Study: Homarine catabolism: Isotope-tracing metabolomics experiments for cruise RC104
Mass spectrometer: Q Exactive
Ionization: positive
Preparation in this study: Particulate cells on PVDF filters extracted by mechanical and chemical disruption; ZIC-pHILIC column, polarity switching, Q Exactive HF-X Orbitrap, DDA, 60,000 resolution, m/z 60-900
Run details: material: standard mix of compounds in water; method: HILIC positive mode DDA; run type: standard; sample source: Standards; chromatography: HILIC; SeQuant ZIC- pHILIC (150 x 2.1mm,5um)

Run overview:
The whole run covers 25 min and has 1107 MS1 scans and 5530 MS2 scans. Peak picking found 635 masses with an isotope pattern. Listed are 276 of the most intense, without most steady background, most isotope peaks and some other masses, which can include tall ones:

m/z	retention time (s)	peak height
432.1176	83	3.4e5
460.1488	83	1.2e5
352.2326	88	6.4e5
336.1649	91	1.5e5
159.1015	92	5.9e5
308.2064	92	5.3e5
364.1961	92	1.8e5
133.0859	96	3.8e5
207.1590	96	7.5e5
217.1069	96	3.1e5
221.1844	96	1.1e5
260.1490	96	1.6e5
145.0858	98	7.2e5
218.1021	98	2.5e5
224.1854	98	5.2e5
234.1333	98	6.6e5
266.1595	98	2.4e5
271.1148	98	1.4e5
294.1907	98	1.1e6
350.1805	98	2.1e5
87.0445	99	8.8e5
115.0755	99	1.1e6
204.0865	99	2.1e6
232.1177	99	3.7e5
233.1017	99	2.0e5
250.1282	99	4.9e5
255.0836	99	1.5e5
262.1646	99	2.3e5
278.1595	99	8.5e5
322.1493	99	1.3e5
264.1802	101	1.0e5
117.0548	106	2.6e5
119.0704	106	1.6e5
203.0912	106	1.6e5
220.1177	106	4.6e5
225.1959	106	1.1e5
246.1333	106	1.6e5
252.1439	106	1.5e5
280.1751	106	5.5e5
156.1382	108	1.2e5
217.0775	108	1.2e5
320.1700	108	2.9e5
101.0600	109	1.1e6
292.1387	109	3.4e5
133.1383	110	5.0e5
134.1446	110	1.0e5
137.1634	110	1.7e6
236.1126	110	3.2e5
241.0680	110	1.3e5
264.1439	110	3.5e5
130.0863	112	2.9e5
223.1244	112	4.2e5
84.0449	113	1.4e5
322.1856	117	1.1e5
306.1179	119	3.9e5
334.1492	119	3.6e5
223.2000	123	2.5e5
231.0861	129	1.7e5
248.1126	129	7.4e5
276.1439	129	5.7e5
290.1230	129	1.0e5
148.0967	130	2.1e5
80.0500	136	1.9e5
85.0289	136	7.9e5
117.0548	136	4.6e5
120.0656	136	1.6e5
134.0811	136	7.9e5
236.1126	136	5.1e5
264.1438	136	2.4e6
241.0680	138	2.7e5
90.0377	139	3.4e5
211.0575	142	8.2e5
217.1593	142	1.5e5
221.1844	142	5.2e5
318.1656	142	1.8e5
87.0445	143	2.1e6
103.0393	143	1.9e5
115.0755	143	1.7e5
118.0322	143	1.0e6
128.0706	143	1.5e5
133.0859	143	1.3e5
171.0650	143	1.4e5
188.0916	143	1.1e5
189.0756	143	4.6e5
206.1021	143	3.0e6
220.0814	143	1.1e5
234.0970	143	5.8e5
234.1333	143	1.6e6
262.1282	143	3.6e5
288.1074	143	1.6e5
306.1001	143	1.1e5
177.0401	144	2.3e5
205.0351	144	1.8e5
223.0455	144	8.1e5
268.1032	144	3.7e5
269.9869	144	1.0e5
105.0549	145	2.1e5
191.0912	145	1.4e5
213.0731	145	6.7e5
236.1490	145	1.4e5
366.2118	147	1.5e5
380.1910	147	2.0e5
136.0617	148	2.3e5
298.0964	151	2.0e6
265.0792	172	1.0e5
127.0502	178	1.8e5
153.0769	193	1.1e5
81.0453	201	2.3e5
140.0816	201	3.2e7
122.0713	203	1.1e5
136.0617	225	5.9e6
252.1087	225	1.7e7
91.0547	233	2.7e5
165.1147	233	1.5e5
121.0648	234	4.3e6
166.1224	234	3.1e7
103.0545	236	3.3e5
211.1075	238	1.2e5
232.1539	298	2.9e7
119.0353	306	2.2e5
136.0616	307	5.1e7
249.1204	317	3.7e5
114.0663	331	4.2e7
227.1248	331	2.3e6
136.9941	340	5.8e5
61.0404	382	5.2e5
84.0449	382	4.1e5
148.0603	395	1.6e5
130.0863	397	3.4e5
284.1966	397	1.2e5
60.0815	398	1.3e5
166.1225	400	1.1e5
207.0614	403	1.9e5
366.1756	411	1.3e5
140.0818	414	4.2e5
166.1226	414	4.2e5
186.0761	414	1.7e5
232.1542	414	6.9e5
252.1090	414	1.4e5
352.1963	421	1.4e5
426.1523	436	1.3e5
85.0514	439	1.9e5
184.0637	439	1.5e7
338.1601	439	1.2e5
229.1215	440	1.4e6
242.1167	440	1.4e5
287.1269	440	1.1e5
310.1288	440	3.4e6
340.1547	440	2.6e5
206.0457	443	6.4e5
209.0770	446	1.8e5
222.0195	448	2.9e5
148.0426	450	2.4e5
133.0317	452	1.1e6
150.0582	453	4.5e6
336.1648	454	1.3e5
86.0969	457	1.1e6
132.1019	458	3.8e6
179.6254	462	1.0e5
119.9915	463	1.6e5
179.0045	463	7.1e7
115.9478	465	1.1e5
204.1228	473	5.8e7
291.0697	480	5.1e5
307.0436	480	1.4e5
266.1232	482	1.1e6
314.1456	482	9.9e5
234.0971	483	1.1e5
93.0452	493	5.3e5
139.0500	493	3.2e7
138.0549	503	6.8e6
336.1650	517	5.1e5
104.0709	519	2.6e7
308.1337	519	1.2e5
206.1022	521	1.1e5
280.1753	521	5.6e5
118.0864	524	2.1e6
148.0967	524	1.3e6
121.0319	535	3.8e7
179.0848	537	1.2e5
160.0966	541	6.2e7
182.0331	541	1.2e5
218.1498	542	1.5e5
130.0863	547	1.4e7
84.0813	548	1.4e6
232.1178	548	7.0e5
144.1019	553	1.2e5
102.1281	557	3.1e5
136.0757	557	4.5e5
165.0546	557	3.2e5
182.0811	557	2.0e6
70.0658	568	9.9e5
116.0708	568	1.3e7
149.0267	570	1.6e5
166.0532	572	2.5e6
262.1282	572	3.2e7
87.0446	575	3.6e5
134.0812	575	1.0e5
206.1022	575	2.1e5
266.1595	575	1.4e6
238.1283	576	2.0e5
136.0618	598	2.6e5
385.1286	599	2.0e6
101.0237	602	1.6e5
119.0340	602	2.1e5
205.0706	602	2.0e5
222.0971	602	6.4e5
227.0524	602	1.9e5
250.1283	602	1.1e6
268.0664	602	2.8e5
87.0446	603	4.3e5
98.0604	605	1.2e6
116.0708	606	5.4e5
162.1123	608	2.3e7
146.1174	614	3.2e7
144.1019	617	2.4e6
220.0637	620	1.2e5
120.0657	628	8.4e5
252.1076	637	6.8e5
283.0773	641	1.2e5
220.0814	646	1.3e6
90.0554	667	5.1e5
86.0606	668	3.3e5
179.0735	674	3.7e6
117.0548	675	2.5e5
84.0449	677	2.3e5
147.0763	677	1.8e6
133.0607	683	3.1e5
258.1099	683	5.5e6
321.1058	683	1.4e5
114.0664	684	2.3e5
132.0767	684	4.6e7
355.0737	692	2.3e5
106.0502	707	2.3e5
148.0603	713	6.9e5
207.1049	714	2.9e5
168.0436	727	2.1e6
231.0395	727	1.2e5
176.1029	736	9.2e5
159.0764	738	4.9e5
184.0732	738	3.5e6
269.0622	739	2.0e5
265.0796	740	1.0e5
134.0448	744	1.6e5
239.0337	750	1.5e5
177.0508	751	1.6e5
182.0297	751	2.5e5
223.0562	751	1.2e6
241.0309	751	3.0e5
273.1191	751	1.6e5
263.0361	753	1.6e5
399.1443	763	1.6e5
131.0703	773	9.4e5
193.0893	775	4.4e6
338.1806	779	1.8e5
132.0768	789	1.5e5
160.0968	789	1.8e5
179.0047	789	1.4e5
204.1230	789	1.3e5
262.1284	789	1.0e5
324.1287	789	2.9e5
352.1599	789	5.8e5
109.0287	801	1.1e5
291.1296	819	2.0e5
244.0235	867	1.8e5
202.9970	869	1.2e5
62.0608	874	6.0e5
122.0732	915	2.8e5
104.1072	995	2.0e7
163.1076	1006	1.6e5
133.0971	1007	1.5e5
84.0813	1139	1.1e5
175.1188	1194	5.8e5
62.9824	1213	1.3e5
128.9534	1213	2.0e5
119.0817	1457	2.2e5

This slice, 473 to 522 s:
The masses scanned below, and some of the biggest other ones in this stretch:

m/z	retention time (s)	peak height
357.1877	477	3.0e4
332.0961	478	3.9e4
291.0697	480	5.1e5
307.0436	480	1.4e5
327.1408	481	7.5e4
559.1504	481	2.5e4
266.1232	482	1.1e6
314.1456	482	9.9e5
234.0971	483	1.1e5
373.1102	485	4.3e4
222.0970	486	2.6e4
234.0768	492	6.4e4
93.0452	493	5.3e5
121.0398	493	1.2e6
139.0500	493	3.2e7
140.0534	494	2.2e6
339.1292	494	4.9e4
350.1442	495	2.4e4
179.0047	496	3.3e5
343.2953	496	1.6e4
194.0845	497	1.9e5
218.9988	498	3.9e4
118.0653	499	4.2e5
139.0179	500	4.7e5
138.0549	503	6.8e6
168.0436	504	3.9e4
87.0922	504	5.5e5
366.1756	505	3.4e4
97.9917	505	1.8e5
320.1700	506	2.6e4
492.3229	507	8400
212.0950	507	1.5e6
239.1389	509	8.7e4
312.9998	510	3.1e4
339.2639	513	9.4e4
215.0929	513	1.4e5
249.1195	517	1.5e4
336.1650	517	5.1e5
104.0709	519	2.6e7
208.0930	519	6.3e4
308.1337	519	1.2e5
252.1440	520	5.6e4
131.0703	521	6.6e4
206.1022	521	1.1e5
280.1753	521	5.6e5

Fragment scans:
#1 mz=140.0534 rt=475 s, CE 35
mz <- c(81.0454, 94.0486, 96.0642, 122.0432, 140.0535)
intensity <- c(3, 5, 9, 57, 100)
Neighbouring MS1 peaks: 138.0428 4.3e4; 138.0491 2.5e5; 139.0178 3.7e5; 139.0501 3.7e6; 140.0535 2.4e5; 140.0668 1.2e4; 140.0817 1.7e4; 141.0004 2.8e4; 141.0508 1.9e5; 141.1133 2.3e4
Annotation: Precursor loses H2O to 122.0432, CO2 to 96.0642.

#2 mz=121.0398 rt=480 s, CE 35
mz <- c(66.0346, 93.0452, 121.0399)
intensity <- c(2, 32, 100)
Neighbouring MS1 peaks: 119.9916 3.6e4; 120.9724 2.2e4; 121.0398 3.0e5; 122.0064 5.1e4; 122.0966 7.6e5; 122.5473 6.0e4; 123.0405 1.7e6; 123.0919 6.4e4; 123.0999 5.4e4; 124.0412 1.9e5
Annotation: Composition C6H5N2O+; not identified further.
Possible structures for C6H4N2O [M+H]+ (probability): 2-formylpyrrole-1-carbonitrile, N#Cn1cccc1C=O (4%); pyrrolo[1,2-a]imidazol-5-one, O=C1C=Cc2nccn21 (4%); 5-formyl-1H-pyrrole-2-carbonitrile, N#Cc1ccc(C=O)[nH]1 (4%); other (88%)
Fragment ions: 121.0399 C6H5N2O+ precursor; 93.0452 C5H5N2+ (CO lost); 66.0346 C4H4N+ (C2HNO lost)

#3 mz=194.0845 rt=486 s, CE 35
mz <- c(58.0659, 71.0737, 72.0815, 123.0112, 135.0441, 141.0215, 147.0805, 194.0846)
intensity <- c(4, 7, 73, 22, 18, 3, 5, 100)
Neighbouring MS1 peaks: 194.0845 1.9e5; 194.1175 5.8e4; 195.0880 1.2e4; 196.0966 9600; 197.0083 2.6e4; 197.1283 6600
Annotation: Ion formula probably C7H16NO3S+.
Fragment ions: 194.0846 C7H16NO3S+ precursor; 123.0112 C3H7O3S+ (C4H9N lost); 72.0815 C4H10N+; 58.0659 C3H8N+

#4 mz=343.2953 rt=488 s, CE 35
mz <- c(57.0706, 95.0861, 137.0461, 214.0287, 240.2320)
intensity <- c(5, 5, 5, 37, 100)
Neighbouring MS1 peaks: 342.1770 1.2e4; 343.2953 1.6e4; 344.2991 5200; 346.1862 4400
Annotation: Composition C19H39N2O3+; not identified further. Likely class: Carboxylic acids and derivatives.
Fragment ions: 240.2320 C15H30NO+; 95.0861 C7H11+; 57.0706 C4H9+

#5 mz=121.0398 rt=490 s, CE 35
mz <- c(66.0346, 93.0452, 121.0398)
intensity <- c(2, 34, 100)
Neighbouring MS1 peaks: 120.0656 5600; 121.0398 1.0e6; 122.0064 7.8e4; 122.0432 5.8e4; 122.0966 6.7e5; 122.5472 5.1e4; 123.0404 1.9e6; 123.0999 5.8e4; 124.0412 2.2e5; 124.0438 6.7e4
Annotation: Composition C6H5N2O+; not identified further.
Possible structures for C6H4N2O [M+H]+ (probability): 2-formylpyrrole-1-carbonitrile, N#Cn1cccc1C=O (4%); pyrrolo[1,2-a]imidazol-5-one, O=C1C=Cc2nccn21 (4%); 5-formyl-1H-pyrrole-2-carbonitrile, N#Cc1ccc(C=O)[nH]1 (4%); other (88%)
Fragment ions: 121.0398 C6H5N2O+ precursor; 93.0452 C5H5N2+ (CO lost); 66.0346 C4H4N+ (C2HNO lost)

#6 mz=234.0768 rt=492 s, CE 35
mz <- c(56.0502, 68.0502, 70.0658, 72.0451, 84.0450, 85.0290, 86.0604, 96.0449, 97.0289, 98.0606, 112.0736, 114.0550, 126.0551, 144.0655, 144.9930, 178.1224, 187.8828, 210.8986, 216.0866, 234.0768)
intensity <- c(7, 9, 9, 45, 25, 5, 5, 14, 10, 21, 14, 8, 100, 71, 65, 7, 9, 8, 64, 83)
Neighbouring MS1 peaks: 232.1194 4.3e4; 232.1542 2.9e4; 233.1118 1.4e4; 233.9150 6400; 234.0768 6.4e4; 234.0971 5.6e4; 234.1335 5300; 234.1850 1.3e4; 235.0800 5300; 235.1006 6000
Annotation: Composition C7H17NNaO4S+; not identified further. This scan alone may not settle the call. The spectrum may be mixed.
Fragment ions: 234.0768 C7H17NNaO4S+ precursor; 144.9930 C3H6NaO3S+ (C4H11NO lost); 144.0655 C6H10NO3+; 126.0551 C6H8NO2+; 114.0550 C5H8NO2+; 112.0736 C4H11NNaO+; 98.0606 C5H8NO+; 97.0289 C5H5O2+; 96.0449 C5H6NO+; 86.0604 C4H8NO+; 85.0290 C4H5O2+; 84.0450 C4H6NO+; 72.0451 C3H6NO+; 70.0658 C4H8N+; 68.0502 C4H6N+; 56.0502 C3H6N+

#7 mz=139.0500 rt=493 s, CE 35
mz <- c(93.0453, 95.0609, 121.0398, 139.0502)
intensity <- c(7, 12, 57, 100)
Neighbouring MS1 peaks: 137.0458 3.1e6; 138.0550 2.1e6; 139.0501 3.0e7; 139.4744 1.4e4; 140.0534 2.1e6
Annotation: C6H6N2O2, seen as [M+H]+. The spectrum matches Urocanic acid, O=C(O)C=Cc1c[nH]cn1 (MSI level 2).
Fragment ions: 139.0502 C6H7N2O2+ precursor; 121.0398 C6H5N2O+ (H2O lost); 95.0609 C5H7N2+ (CO2 lost); 93.0453 C5H5N2+ (CH2O2 lost)

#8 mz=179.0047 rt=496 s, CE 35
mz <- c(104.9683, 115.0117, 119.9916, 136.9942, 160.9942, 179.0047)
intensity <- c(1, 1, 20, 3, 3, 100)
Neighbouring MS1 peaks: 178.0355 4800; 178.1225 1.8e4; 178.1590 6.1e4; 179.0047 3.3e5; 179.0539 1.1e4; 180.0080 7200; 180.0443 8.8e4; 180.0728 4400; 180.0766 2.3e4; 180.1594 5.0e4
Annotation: Arsenobetaine, C5H11AsO2, [M+H]+, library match (level 2). SMILES C[As+](C)(C)CC(=O)[O-]

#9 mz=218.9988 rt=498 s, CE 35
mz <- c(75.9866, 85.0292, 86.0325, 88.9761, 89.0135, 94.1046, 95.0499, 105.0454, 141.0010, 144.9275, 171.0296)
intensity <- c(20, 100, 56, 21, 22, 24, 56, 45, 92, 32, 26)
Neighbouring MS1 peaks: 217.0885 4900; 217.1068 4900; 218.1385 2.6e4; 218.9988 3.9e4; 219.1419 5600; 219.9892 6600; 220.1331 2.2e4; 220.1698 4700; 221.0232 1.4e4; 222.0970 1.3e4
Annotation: Unknown.

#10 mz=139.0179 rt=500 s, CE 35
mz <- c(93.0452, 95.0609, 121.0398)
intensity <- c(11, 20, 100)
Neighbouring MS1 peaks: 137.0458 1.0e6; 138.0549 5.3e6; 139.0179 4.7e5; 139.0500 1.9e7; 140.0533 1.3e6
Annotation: Likely inorganic or metal-containing ion. This scan alone may not settle the call. The spectrum may be mixed.

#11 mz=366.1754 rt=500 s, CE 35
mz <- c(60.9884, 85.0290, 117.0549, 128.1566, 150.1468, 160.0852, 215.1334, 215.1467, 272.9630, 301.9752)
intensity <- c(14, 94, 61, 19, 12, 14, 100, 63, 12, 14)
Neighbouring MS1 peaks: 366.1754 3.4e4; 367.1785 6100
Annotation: By mass alone: 117.0549 C5H9O3+, 85.0290 C4H5O2+.

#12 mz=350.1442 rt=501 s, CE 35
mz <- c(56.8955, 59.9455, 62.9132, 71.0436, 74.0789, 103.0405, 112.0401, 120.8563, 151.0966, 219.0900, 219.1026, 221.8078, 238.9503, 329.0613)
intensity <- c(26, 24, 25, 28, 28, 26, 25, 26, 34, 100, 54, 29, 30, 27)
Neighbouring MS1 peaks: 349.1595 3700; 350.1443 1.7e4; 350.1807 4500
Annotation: By mass alone: 112.0401 C5H6NO2+. Formula candidates: C14H24NO9+, score 0.15.

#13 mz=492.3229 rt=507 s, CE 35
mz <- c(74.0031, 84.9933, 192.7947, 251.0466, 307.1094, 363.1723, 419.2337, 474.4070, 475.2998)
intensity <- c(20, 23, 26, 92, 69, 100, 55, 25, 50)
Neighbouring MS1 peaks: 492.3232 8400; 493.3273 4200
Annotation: Composition C28H47NO4P+; not identified further.
Fragment ions: 475.2998 C28H44O4P+ (NH3 lost); 363.1723 C20H28O4P+; 307.1094 C16H20O4P+

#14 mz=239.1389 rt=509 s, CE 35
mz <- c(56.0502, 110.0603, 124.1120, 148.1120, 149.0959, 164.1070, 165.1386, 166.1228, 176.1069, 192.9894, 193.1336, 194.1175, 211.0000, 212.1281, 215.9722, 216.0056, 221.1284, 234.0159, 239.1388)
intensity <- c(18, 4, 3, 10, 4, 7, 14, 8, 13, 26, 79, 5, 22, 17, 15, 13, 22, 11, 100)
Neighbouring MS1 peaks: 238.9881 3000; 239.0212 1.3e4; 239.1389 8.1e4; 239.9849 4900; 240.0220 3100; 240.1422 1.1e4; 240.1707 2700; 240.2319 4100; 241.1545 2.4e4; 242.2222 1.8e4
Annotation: Ion formula probably C12H19N2O3+.
Fragment ions: 239.1388 C12H19N2O3+ precursor; 221.1284 C12H17N2O2+ (H2O lost); 212.1281 C11H18NO3+ (HCN lost); 194.1175 C11H16NO2+ (CH3NO lost); 193.1336 C11H17N2O+ (CH2O2 lost); 176.1069 C11H14NO+ (CH5NO2 lost); 166.1228 C10H16NO+ (C2H3NO2 lost); 165.1386 C10H17N2+ (C2H2O3 lost); 164.1070 C10H14NO+ (C2H5NO2 lost); 149.0959 C10H13O+ (C2H6N2O2 lost); 148.1120 C10H14N+ (C2H5NO3 lost); 124.1120 C8H14N+; 110.0603 C6H8NO+; 56.0502 C3H6N+

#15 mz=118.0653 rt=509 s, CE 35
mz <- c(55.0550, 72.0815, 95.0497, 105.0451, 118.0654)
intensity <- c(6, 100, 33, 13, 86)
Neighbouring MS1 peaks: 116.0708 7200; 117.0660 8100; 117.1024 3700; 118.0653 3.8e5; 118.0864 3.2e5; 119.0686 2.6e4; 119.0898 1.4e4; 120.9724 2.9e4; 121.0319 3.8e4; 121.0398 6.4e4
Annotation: Composition C8H8N+; not identified further. This scan alone may not settle the call. Much of the strong signal is not assigned to this ion.

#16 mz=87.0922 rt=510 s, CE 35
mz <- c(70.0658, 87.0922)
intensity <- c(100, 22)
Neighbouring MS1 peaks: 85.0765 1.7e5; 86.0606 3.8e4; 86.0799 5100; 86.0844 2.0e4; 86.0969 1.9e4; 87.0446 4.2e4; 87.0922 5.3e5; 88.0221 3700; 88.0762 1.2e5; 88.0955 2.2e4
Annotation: Ion C4H11N2+, likely [M+H]+ of C4H10N2; structure open.
Possible structures for C4H10N2 [M+H]+ (probability): 2-methylprop-1-ene-1,1-diamine, CC(C)=C(N)N (11%); 1-imino-2-methylpropan-2-amine, CC(C)(N)C=N (4%); but-3-ene-1,1-diamine, C=CCC(N)N (4%); 2-(methylideneamino)propan-2-amine, C=NC(C)(C)N (4%); pyrrolidin-3-amine, NC1CCNC1 (3%); other (74%)
Fragment ions: 87.0922 C4H11N2+ precursor; 70.0658 C4H8N+ (NH3 lost)

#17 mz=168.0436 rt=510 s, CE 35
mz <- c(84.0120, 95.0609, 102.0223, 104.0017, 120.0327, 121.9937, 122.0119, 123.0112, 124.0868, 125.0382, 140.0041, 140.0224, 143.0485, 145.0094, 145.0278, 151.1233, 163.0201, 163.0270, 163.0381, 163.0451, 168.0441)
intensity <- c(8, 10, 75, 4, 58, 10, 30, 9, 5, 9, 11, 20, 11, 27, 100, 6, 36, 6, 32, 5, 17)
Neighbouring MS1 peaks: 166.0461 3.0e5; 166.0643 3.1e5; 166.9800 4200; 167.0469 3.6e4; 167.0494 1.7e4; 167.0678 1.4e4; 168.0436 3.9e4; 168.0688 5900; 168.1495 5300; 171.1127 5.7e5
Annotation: By mass alone: 95.0609 C5H7N2+.

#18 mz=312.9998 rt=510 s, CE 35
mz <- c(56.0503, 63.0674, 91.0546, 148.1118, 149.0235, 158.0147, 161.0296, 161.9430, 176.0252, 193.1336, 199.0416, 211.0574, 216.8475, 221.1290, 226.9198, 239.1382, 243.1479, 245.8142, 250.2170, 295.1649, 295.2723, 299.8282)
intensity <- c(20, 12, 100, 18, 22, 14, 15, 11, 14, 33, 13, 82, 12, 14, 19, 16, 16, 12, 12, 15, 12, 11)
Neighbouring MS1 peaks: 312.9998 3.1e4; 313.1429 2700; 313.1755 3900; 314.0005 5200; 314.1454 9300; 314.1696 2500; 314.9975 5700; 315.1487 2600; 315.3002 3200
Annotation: By mass alone: 149.0235 C8H5O3+, 91.0546 C7H7+. Often a marker: 149.0235 (phthalate), 91.0546 (benzyl or tropylium); isomers are possible.

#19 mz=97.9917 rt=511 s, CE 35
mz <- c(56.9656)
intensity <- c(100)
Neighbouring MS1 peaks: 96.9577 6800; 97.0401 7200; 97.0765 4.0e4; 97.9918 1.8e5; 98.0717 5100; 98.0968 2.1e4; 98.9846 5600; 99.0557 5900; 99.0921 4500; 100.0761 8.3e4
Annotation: Likely inorganic or metal-containing ion.

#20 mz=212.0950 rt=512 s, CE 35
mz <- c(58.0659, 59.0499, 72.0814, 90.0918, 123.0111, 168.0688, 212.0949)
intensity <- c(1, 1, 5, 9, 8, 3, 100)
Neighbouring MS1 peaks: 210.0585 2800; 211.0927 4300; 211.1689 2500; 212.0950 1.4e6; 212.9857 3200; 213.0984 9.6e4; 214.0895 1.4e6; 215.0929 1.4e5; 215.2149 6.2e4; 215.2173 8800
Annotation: Composition C7H18NO4S+; not identified further. Likely class: Organic sulfonic acids and derivatives.
Fragment ions: 212.0949 C7H18NO4S+ precursor; 168.0688 C5H14NO3S+ (C2H4O lost); 123.0111 C3H7O3S+ (C4H11NO lost); 90.0918 C4H12NO+; 72.0814 C4H10N+; 59.0499 C3H7O+; 58.0659 C3H8N+

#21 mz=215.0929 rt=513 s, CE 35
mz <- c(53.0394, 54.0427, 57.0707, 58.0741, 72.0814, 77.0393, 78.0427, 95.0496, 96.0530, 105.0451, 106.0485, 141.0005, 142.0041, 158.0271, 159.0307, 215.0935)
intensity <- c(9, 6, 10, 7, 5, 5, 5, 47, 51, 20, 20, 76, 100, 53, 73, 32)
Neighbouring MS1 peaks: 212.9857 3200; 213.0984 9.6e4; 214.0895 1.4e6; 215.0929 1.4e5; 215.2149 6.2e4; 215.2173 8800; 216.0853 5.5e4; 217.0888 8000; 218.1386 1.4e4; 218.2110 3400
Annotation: Precursor loses C4H8 to 159.0307. By mass alone: 105.0451 C6H5N2+, 95.0496 C6H7O+, 77.0393 C6H5+, 72.0814 C4H10N+.

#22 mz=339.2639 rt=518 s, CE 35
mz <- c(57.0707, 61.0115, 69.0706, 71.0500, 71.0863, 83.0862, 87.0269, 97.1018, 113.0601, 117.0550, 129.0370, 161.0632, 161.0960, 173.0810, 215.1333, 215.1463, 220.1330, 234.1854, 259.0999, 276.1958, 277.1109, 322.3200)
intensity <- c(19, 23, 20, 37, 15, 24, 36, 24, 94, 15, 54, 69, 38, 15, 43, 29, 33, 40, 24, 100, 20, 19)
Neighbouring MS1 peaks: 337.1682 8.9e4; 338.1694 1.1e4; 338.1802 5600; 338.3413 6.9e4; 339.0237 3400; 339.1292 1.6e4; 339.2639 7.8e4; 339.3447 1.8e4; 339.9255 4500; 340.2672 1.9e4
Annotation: By mass alone: 117.0550 C5H9O3+, 113.0601 C6H9O2+, 97.1018 C7H13+, 83.0862 C6H11+.

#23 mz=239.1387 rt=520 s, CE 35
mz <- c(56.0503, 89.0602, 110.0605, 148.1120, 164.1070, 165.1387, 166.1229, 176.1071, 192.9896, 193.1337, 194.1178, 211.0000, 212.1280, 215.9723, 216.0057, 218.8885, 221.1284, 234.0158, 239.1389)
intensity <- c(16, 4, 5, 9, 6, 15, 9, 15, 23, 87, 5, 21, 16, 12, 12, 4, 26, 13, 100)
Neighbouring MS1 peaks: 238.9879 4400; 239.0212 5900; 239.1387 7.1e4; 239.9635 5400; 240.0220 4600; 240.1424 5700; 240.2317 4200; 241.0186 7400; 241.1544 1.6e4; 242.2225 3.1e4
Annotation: Ion formula probably C12H19N2O3+.
Fragment ions: 239.1389 C12H19N2O3+ precursor; 221.1284 C12H17N2O2+ (H2O lost); 212.1280 C11H18NO3+ (HCN lost); 194.1178 C11H16NO2+ (CH3NO lost); 193.1337 C11H17N2O+ (CH2O2 lost); 176.1071 C11H14NO+ (CH5NO2 lost); 166.1229 C10H16NO+ (C2H3NO2 lost); 165.1387 C10H17N2+ (C2H2O3 lost); 164.1070 C10H14NO+ (C2H5NO2 lost); 148.1120 C10H14N+ (C2H5NO3 lost); 110.0605 C6H8NO+; 56.0503 C3H6N+

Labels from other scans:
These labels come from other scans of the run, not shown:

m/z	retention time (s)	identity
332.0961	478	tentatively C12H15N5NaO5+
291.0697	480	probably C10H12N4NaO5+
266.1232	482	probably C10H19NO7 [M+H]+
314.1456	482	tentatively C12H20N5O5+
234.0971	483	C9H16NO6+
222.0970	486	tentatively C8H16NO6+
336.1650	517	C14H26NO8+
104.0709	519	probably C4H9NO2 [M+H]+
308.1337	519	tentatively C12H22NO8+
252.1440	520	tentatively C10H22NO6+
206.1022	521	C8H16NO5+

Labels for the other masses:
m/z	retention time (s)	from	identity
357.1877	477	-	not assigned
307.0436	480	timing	probably [M+K]+ of the molecule that gives 291.0697 (C10H12N4O5)
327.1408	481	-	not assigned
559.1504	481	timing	probably [2M+Na]+ of the molecule that gives 291.0697 (C10H12N4O5)
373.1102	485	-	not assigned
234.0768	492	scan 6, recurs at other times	probably C7H17NNaO4S+ (the spectrum may be mixed) (perhaps background, or a peak's tail)
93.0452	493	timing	probably an in-source fragment of the molecule that gives 139.0500 (putatively Urocanic acid)
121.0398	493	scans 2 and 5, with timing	probably [M+H-H2O]+ of the molecule that gives 139.0500 (putatively Urocanic acid)
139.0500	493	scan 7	putatively Urocanic acid, C6H6N2O2 [M+H]+
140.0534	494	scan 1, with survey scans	probably an isotope peak of 139.0500
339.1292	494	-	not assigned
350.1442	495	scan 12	not assigned
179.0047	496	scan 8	putatively Arsenobetaine, C5H11AsO2 [M+H]+
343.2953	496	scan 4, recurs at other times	C19H39N2O3+ (perhaps background, or a peak's tail)
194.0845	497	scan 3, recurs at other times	tentatively C7H16NO3S+ (perhaps background, or a peak's tail)
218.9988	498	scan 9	not assigned
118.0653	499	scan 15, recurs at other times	probably C8H8N+ (the spectrum may be mixed) (perhaps background, or a peak's tail)
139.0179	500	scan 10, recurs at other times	probably an inorganic or metal-containing ion (perhaps background, or a peak's tail)
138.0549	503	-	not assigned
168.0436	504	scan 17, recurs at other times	not assigned (perhaps background, or a peak's tail)
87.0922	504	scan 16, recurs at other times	probably C4H10N2 [M+H]+ (perhaps background, or a peak's tail)
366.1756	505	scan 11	not assigned
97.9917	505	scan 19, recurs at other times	probably an inorganic or metal-containing ion (perhaps background, or a peak's tail)
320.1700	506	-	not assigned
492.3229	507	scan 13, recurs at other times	C28H47NO4P+ (perhaps background, or a peak's tail)
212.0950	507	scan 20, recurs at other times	C7H18NO4S+ (perhaps background, or a peak's tail)
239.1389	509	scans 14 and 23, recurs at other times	tentatively C12H19N2O3+ (perhaps background, or a peak's tail)
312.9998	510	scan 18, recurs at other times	not assigned (perhaps background, or a peak's tail)
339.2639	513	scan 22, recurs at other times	not assigned (perhaps background, or a peak's tail)
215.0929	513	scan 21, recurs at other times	not assigned (perhaps background, or a peak's tail)
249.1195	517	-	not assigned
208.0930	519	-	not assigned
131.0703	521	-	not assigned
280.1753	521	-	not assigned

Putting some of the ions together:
- At 480 s, 3 masses probably come from one molecule, C10H12N4O5: 291.0697 [M+Na]+, 307.0436 [M+K]+ and 559.1504 [2M+Na]+.
- At 493 s, 3 masses probably come from one molecule, putatively Urocanic acid (C6H6N2O2): 139.0500 [M+H]+, 121.0398 [M+H-H2O]+ and 93.0452 fragment.